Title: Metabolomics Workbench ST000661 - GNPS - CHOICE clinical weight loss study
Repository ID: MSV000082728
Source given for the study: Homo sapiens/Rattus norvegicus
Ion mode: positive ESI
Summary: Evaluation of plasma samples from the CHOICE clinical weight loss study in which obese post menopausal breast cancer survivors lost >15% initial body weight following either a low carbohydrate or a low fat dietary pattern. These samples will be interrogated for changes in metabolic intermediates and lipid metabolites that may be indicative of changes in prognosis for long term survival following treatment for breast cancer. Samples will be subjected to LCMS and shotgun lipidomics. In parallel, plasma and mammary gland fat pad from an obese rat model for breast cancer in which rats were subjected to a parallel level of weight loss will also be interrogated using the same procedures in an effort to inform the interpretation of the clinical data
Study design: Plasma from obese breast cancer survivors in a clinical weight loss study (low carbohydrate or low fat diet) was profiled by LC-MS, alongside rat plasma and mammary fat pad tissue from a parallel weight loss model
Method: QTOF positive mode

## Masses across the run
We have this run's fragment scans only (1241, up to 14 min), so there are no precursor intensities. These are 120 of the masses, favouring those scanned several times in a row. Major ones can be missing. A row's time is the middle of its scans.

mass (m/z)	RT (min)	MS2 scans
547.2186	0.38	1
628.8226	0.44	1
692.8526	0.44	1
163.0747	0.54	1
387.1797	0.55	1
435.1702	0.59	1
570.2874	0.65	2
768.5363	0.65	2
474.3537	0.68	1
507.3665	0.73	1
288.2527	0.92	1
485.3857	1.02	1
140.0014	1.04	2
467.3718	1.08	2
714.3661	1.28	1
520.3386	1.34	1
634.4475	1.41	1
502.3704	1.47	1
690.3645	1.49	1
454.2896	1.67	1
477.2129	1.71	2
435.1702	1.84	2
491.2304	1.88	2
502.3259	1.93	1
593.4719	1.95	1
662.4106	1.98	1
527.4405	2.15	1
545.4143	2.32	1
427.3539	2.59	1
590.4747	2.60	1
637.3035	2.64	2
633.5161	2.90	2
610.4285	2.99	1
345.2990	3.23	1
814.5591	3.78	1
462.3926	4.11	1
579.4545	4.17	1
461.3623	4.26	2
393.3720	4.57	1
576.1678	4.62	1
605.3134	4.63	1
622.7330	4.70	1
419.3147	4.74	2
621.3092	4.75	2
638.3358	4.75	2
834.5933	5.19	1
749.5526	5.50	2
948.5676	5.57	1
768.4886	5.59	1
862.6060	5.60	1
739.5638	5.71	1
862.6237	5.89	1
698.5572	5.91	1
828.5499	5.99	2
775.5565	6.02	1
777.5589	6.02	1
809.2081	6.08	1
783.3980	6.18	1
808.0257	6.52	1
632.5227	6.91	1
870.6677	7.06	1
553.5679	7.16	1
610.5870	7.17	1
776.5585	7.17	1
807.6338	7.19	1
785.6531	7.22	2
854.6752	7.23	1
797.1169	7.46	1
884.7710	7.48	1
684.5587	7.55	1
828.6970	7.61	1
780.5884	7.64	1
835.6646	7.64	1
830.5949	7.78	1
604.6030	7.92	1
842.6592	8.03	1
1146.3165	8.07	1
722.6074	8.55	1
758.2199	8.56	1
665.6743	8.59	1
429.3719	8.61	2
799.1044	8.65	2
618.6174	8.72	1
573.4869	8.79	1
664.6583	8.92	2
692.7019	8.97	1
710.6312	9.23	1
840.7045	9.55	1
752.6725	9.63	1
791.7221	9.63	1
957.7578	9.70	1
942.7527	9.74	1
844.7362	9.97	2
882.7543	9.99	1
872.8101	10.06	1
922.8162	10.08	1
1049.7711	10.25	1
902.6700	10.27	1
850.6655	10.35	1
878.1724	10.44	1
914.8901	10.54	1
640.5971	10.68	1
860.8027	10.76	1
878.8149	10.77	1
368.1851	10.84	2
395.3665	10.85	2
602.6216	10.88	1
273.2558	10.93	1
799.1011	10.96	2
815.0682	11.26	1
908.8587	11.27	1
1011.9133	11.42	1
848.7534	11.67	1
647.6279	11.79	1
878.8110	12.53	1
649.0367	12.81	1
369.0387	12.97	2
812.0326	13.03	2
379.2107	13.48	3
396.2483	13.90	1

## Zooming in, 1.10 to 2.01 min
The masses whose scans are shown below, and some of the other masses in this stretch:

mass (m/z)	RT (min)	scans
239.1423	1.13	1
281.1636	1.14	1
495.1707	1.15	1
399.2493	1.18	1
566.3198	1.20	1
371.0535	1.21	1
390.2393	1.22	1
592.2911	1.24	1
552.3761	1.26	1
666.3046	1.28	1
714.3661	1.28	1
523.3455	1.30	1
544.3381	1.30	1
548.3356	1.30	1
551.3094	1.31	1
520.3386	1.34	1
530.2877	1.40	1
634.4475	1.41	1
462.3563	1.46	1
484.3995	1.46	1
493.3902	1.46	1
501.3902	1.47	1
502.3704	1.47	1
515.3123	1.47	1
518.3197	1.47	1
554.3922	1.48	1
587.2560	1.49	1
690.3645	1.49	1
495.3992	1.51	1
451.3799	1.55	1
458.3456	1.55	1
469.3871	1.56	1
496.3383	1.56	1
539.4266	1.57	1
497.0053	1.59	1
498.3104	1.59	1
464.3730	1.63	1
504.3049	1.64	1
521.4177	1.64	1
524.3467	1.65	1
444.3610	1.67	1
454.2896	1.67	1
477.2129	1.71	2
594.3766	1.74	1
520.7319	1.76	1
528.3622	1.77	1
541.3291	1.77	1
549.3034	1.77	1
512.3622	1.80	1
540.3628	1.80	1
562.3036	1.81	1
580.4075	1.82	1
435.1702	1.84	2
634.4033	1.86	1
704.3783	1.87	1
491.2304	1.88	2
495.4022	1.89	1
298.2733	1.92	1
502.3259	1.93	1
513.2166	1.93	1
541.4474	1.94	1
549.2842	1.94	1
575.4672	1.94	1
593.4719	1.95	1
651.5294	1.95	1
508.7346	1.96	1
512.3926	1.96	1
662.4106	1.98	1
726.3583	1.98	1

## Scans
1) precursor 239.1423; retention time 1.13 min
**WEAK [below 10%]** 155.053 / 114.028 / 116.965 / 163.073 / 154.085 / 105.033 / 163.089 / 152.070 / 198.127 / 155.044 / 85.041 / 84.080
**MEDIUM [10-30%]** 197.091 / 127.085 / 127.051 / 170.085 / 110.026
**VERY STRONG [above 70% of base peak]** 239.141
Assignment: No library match. No formula scored well.

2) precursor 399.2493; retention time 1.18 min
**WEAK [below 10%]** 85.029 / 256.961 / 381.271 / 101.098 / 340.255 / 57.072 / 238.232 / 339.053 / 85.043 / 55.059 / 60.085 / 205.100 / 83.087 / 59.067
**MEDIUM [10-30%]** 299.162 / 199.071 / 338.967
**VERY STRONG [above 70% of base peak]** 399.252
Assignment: Tri(butoxyethyl)phosphate, CCCCOCCOP(=O)(OCCOCCCC)OCCOCCCC; C18H39O7P, [M+H]+. No standard was run.

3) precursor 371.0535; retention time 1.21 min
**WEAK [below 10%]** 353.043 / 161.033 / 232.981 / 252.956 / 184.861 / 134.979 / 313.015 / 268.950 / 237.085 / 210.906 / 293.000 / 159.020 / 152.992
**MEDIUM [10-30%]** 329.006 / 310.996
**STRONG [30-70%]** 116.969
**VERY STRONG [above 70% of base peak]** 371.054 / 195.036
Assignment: Reads as metal adduct ion.

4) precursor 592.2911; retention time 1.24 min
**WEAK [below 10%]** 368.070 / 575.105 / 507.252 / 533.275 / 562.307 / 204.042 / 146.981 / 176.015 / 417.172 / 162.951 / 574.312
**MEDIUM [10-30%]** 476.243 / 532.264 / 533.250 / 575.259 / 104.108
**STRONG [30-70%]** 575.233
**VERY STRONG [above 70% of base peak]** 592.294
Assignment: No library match. No formula scored well. Low-mass fragments fit 104.108 C5H14NO+. Commonly read as 104.108 (choline), though other structures fit.

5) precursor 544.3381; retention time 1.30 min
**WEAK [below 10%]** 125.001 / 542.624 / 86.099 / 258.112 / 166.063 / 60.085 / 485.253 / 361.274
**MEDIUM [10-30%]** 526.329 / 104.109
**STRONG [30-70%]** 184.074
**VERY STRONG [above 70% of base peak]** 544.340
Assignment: Ion C28H51NO7P+, likely [M+H]+ of C28H50NO7P; structure open. Likely class: Glycerophospholipids.
Assigned peaks:
125.001: C2H6O4P+
184.074: C5H15NO4P+
526.329: C28H49NO6P+ (H2O lost)
544.340: C28H51NO7P+ (precursor)

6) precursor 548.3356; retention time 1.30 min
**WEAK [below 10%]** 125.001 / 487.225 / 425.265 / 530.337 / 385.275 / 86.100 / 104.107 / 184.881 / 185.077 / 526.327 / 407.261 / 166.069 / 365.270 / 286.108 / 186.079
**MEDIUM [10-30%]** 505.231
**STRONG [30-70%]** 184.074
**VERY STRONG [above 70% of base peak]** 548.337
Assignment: Best ion formula, uncertain: C27H51NO8P+.
Assigned peaks:
125.001: C2H6O4P+
184.074: C5H15NO4P+
548.337: C27H51NO8P+ (precursor)

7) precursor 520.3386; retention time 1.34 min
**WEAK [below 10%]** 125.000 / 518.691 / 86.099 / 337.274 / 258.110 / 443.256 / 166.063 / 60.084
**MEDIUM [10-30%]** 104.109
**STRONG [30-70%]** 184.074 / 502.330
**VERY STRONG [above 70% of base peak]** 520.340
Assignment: [M+H]+ of LPC 18:2, C26H50NO7P (rule-based lipid annotation).
Assigned peaks:
125.000: C2H6O4P+
184.074: C5H15NO4P+
258.110: C8H21NO6P+
337.274: C21H37O3+
502.330: C26H49NO6P+ (H2O lost)
520.340: C26H51NO7P+ (precursor)

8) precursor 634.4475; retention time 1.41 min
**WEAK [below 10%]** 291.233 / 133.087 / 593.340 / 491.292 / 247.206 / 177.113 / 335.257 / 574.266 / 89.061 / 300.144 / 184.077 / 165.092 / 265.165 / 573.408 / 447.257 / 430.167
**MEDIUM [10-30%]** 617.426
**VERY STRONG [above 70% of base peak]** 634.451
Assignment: [M+NH4]+ of C33H60O10; best candidate, uncertain: Nonoxynol-9, CCCCCCCCCc1ccc(OCCOCCOCCOCCOCCOCCOCCOCCOCCO)cc1. Likely class: Phenol ethers.
Assigned peaks:
177.113: C8H17O4+
184.077: C12H10NO+
247.206: C17H27O+
291.233: C19H31O2+
300.144: C14H22NO6+
335.257: C21H35O3+
617.426: C33H61O10+ (NH3 lost)
634.451: C33H64NO10+ (precursor)
Ranked candidates for C33H60O10 [M+NH4]+:
Nonoxynol-9, CCCCCCCCCc1ccc(OCCOCCOCCOCCOCCOCCOCCOCCOCCO)cc1 (0.63)
CCC(C)CCC(CC)c1ccc(OCCOCCOCCOCCOCCOCCOCCOCCOCCO)cc1 (0.07)
CCC(C)CC(C)(CC)c1ccc(OCCOCCOCCOCCOCCOCCOCCOCCOCCO)cc1 (0.06)
CCCCCCC(C)(C)c1ccc(OCCOCCOCCOCCOCCOCCOCCOCCOCCO)cc1 (0.04)
not listed (0.20)

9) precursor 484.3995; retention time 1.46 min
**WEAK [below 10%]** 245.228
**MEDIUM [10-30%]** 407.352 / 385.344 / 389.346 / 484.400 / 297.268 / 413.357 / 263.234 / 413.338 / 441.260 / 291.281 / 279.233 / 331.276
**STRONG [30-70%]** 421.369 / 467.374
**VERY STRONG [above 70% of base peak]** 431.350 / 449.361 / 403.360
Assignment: Best ion formula, uncertain: C28H54NO5+.
Assigned peaks:
279.233: C18H31O2+
403.360: C27H47O2+
407.352: C26H47O3+ (C2H7NO2 lost)
421.369: C27H49O3+ (CH5NO2 lost)
431.350: C28H47O3+ (2 H2O + NH3 lost)
449.361: C28H49O4+ (H2O + NH3 lost)
467.374: C28H51O5+ (NH3 lost)
484.400: C28H54NO5+ (precursor)

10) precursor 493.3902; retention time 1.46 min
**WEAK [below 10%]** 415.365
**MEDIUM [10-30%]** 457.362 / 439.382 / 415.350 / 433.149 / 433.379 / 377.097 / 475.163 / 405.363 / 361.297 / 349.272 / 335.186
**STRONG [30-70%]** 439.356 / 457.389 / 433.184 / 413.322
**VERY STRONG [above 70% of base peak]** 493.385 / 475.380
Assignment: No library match. No formula scored well. Precursor loses H2O to 475.380.

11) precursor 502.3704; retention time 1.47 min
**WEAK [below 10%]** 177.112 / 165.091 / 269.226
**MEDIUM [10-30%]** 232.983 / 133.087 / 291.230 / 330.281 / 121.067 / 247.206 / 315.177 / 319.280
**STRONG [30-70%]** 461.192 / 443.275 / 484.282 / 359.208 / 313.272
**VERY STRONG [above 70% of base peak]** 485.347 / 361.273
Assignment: [M+NH4]+ of C27H48O7; best candidate, uncertain: CCCCCCCCCc1ccc(OCCOCCOCCOCCOCCOCCO)cc1.

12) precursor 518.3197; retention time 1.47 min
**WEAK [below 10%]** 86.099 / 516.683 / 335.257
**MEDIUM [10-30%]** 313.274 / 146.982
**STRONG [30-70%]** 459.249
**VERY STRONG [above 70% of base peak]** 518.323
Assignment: A weak lead: LPC 16:0, C24H50NO7P, [M+Na]+.
Assigned peaks:
146.982: C2H5NaO4P+
313.274: C19H37O3+
459.249: C21H41NaO7P+ (C3H9N lost)
518.323: C24H50NNaO7P+ (precursor)

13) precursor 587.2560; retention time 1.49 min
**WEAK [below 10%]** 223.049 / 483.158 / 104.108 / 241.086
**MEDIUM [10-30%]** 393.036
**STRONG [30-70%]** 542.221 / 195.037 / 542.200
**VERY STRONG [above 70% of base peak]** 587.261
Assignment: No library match. No formula scored well. Precursor loses C2H7N to 542.200. Low-mass fragments fit 104.108 C5H14NO+.

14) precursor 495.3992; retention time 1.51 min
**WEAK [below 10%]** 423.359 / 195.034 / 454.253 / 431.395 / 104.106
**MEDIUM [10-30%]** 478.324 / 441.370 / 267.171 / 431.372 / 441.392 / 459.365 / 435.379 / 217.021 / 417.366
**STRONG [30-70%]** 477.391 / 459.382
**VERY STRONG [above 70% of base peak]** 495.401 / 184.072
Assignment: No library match. No formula scored well. Precursor loses H2O to 477.391, 2 H2O to 459.382, 3 H2O to 441.370, C2H4O2 to 435.379. Low-mass fragments fit 104.106 C5H14NO+.

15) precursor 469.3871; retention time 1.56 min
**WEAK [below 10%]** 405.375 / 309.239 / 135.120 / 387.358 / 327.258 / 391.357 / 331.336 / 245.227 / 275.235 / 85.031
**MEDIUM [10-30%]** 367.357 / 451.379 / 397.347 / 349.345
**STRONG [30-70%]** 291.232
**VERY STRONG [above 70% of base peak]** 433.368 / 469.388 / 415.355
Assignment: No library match. No formula scored well. Precursor loses H2O to 451.379, 2 H2O to 433.368, 3 H2O to 415.355.

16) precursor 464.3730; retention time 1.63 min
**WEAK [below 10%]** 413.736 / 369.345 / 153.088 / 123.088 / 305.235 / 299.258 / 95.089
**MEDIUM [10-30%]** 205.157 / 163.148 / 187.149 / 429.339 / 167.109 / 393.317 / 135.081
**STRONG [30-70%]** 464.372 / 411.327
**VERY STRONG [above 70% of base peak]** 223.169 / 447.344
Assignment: Ion C28H50NO4+, likely [M+NH4]+ of C28H46O4; structure open.
Assigned peaks:
135.081: C9H11O+
163.148: C12H19+
187.149: C14H19+
223.169: C14H23O2+
299.258: C18H35O3+
393.317: C28H41O+
411.327: C28H43O2+ (2 H2O + NH3 lost)
429.339: C28H45O3+ (H2O + NH3 lost)
464.372: C28H50NO4+ (precursor)

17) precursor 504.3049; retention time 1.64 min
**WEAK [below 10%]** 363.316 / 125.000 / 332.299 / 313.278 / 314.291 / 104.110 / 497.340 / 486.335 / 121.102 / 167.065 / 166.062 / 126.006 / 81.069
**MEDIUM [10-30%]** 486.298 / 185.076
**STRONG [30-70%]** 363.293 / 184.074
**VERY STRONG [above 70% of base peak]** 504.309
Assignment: Best ion formula, uncertain: C25H47NO7P+. A better scan would help confirm this.
Assigned peaks:
81.069: C6H9+
121.102: C9H13+
125.000: C2H6O4P+
184.074: C5H15NO4P+
313.278: C22H35N+•
486.298: C25H45NO6P+ (H2O lost)
504.309: C25H47NO7P+ (precursor)

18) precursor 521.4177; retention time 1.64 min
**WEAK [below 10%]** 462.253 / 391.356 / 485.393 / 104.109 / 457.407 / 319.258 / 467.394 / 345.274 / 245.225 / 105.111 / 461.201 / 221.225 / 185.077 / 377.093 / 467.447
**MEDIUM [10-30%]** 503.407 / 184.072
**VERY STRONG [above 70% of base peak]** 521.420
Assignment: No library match. No formula scored well. Precursor loses H2O to 503.407.

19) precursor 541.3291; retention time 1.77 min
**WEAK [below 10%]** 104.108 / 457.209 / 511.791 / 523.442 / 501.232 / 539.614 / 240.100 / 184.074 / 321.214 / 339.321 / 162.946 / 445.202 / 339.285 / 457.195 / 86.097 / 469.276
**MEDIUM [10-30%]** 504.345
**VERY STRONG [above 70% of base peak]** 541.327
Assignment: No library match. No formula scored well. Low-mass fragments fit 104.108 C5H14NO+, 86.097 C5H12N+. Commonly read as 104.108 (choline), though other structures fit.

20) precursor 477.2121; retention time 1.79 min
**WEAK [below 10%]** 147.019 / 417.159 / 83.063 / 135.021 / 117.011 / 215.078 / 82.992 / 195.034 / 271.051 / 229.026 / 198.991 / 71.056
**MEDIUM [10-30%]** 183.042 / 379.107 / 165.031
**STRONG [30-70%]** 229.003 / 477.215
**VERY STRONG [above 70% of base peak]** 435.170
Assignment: Best ion formula, uncertain: C22H39O7P2+. Likely class: Benzene and substituted derivatives.
Assigned peaks:
165.031: C5H10O4P+
229.003: C5H11O6P2+
379.107: C15H25O7P2+ (C7H14 lost)
417.159: C19H31O6P2+ (C3H8O lost)
435.170: C19H33O7P2+ (C3H6 lost)
477.215: C22H39O7P2+ (precursor)

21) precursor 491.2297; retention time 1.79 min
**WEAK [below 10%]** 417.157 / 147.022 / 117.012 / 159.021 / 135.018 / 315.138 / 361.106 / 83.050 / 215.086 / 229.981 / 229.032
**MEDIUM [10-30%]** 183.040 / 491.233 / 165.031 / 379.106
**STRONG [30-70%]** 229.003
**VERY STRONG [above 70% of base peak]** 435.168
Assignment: Best ion formula, uncertain: C23H41O7P2+. Likely class: Benzene and substituted derivatives.
Assigned peaks:
165.031: C5H10O4P+
229.003: C5H11O6P2+
379.106: C15H25O7P2+
417.157: C19H31O6P2+ (C4H10O lost)
435.168: C19H33O7P2+ (C4H8 lost)
491.233: C23H41O7P2+ (precursor)

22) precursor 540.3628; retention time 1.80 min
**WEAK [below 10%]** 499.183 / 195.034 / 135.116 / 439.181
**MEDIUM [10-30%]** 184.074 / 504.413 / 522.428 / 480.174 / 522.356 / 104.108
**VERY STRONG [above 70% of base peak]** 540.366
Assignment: The ion is C26H55NO8P+. A better scan would help confirm this.

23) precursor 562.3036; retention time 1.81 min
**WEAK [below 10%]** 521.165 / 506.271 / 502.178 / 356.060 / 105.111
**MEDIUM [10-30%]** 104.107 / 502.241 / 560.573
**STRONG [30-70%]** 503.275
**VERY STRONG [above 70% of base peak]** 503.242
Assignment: Best ion formula, uncertain: C26H52KNO7P+. The selected precursor is its M+2 isotope peak.

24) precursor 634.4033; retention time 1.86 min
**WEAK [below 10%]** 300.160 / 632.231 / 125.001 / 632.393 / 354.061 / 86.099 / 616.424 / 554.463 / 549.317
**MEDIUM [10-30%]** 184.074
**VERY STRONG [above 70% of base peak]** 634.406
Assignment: A weak lead: PC 24:2;O, C32H60NO9P, [M+H]+.
Assigned peaks:
184.074: C5H15NO4P+
300.160: C18H22NO3+
634.406: C32H61NO9P+ (precursor)

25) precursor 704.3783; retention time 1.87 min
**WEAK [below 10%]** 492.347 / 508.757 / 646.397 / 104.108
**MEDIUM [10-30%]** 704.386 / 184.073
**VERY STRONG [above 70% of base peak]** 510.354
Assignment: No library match. Formula candidates: C41H54NO9+, score 0.16.

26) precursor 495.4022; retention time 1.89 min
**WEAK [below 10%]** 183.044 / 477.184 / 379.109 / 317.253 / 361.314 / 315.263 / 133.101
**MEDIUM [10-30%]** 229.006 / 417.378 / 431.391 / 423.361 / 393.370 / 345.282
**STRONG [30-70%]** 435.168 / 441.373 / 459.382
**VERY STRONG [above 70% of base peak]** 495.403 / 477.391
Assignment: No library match. No formula scored well. Precursor loses H2O to 477.391, 2 H2O to 459.382, 3 H2O to 441.373. Low-mass fragments fit 133.101 C10H13+.

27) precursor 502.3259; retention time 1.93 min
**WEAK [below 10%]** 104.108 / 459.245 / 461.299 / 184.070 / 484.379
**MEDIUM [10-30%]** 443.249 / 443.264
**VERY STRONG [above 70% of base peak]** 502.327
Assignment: The ion is C24H50NNaO6P+. A better scan would help confirm this.

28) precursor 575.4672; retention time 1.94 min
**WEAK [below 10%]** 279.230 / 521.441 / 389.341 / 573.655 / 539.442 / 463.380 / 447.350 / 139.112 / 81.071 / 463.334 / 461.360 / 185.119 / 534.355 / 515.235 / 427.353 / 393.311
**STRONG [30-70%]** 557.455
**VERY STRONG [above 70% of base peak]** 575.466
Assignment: Best ion formula, uncertain: C36H63O5+.
Assigned peaks:
139.112: C9H15O+
389.341: C26H45O2+
463.380: C29H51O4+
557.455: C36H61O4+ (H2O lost)
575.466: C36H63O5+ (precursor)

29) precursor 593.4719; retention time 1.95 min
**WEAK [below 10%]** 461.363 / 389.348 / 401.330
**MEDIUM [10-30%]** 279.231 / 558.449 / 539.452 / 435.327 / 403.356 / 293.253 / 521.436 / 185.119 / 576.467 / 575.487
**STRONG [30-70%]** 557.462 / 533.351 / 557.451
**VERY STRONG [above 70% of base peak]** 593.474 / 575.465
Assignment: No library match. No formula scored well. Precursor loses H2O to 575.465, 2 H2O to 557.451.

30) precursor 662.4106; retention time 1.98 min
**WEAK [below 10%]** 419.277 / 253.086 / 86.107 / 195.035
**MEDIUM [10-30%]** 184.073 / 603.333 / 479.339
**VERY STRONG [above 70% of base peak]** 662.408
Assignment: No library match. Formula candidates: C35H62NNaO7P+, score 0.19.

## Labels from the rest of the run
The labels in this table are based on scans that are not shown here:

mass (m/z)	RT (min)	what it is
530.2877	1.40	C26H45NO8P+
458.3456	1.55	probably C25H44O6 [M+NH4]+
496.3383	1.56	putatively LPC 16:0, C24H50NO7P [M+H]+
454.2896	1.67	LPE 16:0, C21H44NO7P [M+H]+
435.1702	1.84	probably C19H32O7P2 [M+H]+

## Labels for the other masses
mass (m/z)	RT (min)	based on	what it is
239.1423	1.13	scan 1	unknown
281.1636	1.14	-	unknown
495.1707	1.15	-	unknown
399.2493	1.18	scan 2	likely Tri(butoxyethyl)phosphate, C18H39O7P [M+H]+, usually a lab contaminant
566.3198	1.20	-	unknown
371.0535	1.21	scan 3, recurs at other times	probably a metal adduct ion (perhaps background, or a peak's tail)
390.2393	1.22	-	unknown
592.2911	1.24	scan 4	unknown
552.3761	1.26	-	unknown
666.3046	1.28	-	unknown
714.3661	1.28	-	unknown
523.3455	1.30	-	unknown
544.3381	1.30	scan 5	probably C28H50NO7P [M+H]+
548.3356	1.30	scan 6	tentatively C27H51NO8P+
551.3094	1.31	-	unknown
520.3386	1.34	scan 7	LPC 18:2, C26H50NO7P [M+H]+
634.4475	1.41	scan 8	tentatively Nonoxynol-9, C33H60O10 [M+NH4]+, usually a lab contaminant
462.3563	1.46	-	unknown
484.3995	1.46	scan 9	tentatively C28H54NO5+
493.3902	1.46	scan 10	unknown
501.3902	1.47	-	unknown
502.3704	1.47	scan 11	tentatively CCCCCCCCCc1ccc(OCCOCCOCCOCCOCCOCCO)cc1, C27H48O7 [M+NH4]+, usually a lab contaminant
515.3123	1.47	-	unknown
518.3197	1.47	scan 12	tentatively LPC 16:0, C24H50NO7P [M+Na]+
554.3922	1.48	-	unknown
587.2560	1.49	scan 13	unknown
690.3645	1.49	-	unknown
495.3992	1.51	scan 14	unknown
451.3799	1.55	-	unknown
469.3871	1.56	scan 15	unknown
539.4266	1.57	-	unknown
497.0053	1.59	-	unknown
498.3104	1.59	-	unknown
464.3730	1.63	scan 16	probably C28H46O4 [M+NH4]+
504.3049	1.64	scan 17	tentatively C25H47NO7P+
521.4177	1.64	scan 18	unknown
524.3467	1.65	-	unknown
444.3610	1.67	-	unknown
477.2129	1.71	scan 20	tentatively C22H39O7P2+
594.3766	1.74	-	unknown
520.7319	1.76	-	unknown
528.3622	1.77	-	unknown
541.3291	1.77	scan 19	unknown
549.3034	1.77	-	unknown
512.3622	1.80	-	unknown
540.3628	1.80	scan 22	probably C26H55NO8P+
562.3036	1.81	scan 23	perhaps an isotope peak of C26H52KNO7P+
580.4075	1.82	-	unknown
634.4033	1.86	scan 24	tentatively PC 24:2;O, C32H60NO9P [M+H]+
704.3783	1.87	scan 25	unknown
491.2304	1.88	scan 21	tentatively C23H41O7P2+
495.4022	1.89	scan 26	unknown
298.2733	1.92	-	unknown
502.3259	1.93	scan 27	probably C24H50NNaO6P+
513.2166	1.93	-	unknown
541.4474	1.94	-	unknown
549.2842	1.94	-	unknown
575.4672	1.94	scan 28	tentatively C36H63O5+
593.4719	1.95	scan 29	unknown
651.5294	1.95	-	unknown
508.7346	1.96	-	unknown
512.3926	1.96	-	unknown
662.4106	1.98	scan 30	unknown
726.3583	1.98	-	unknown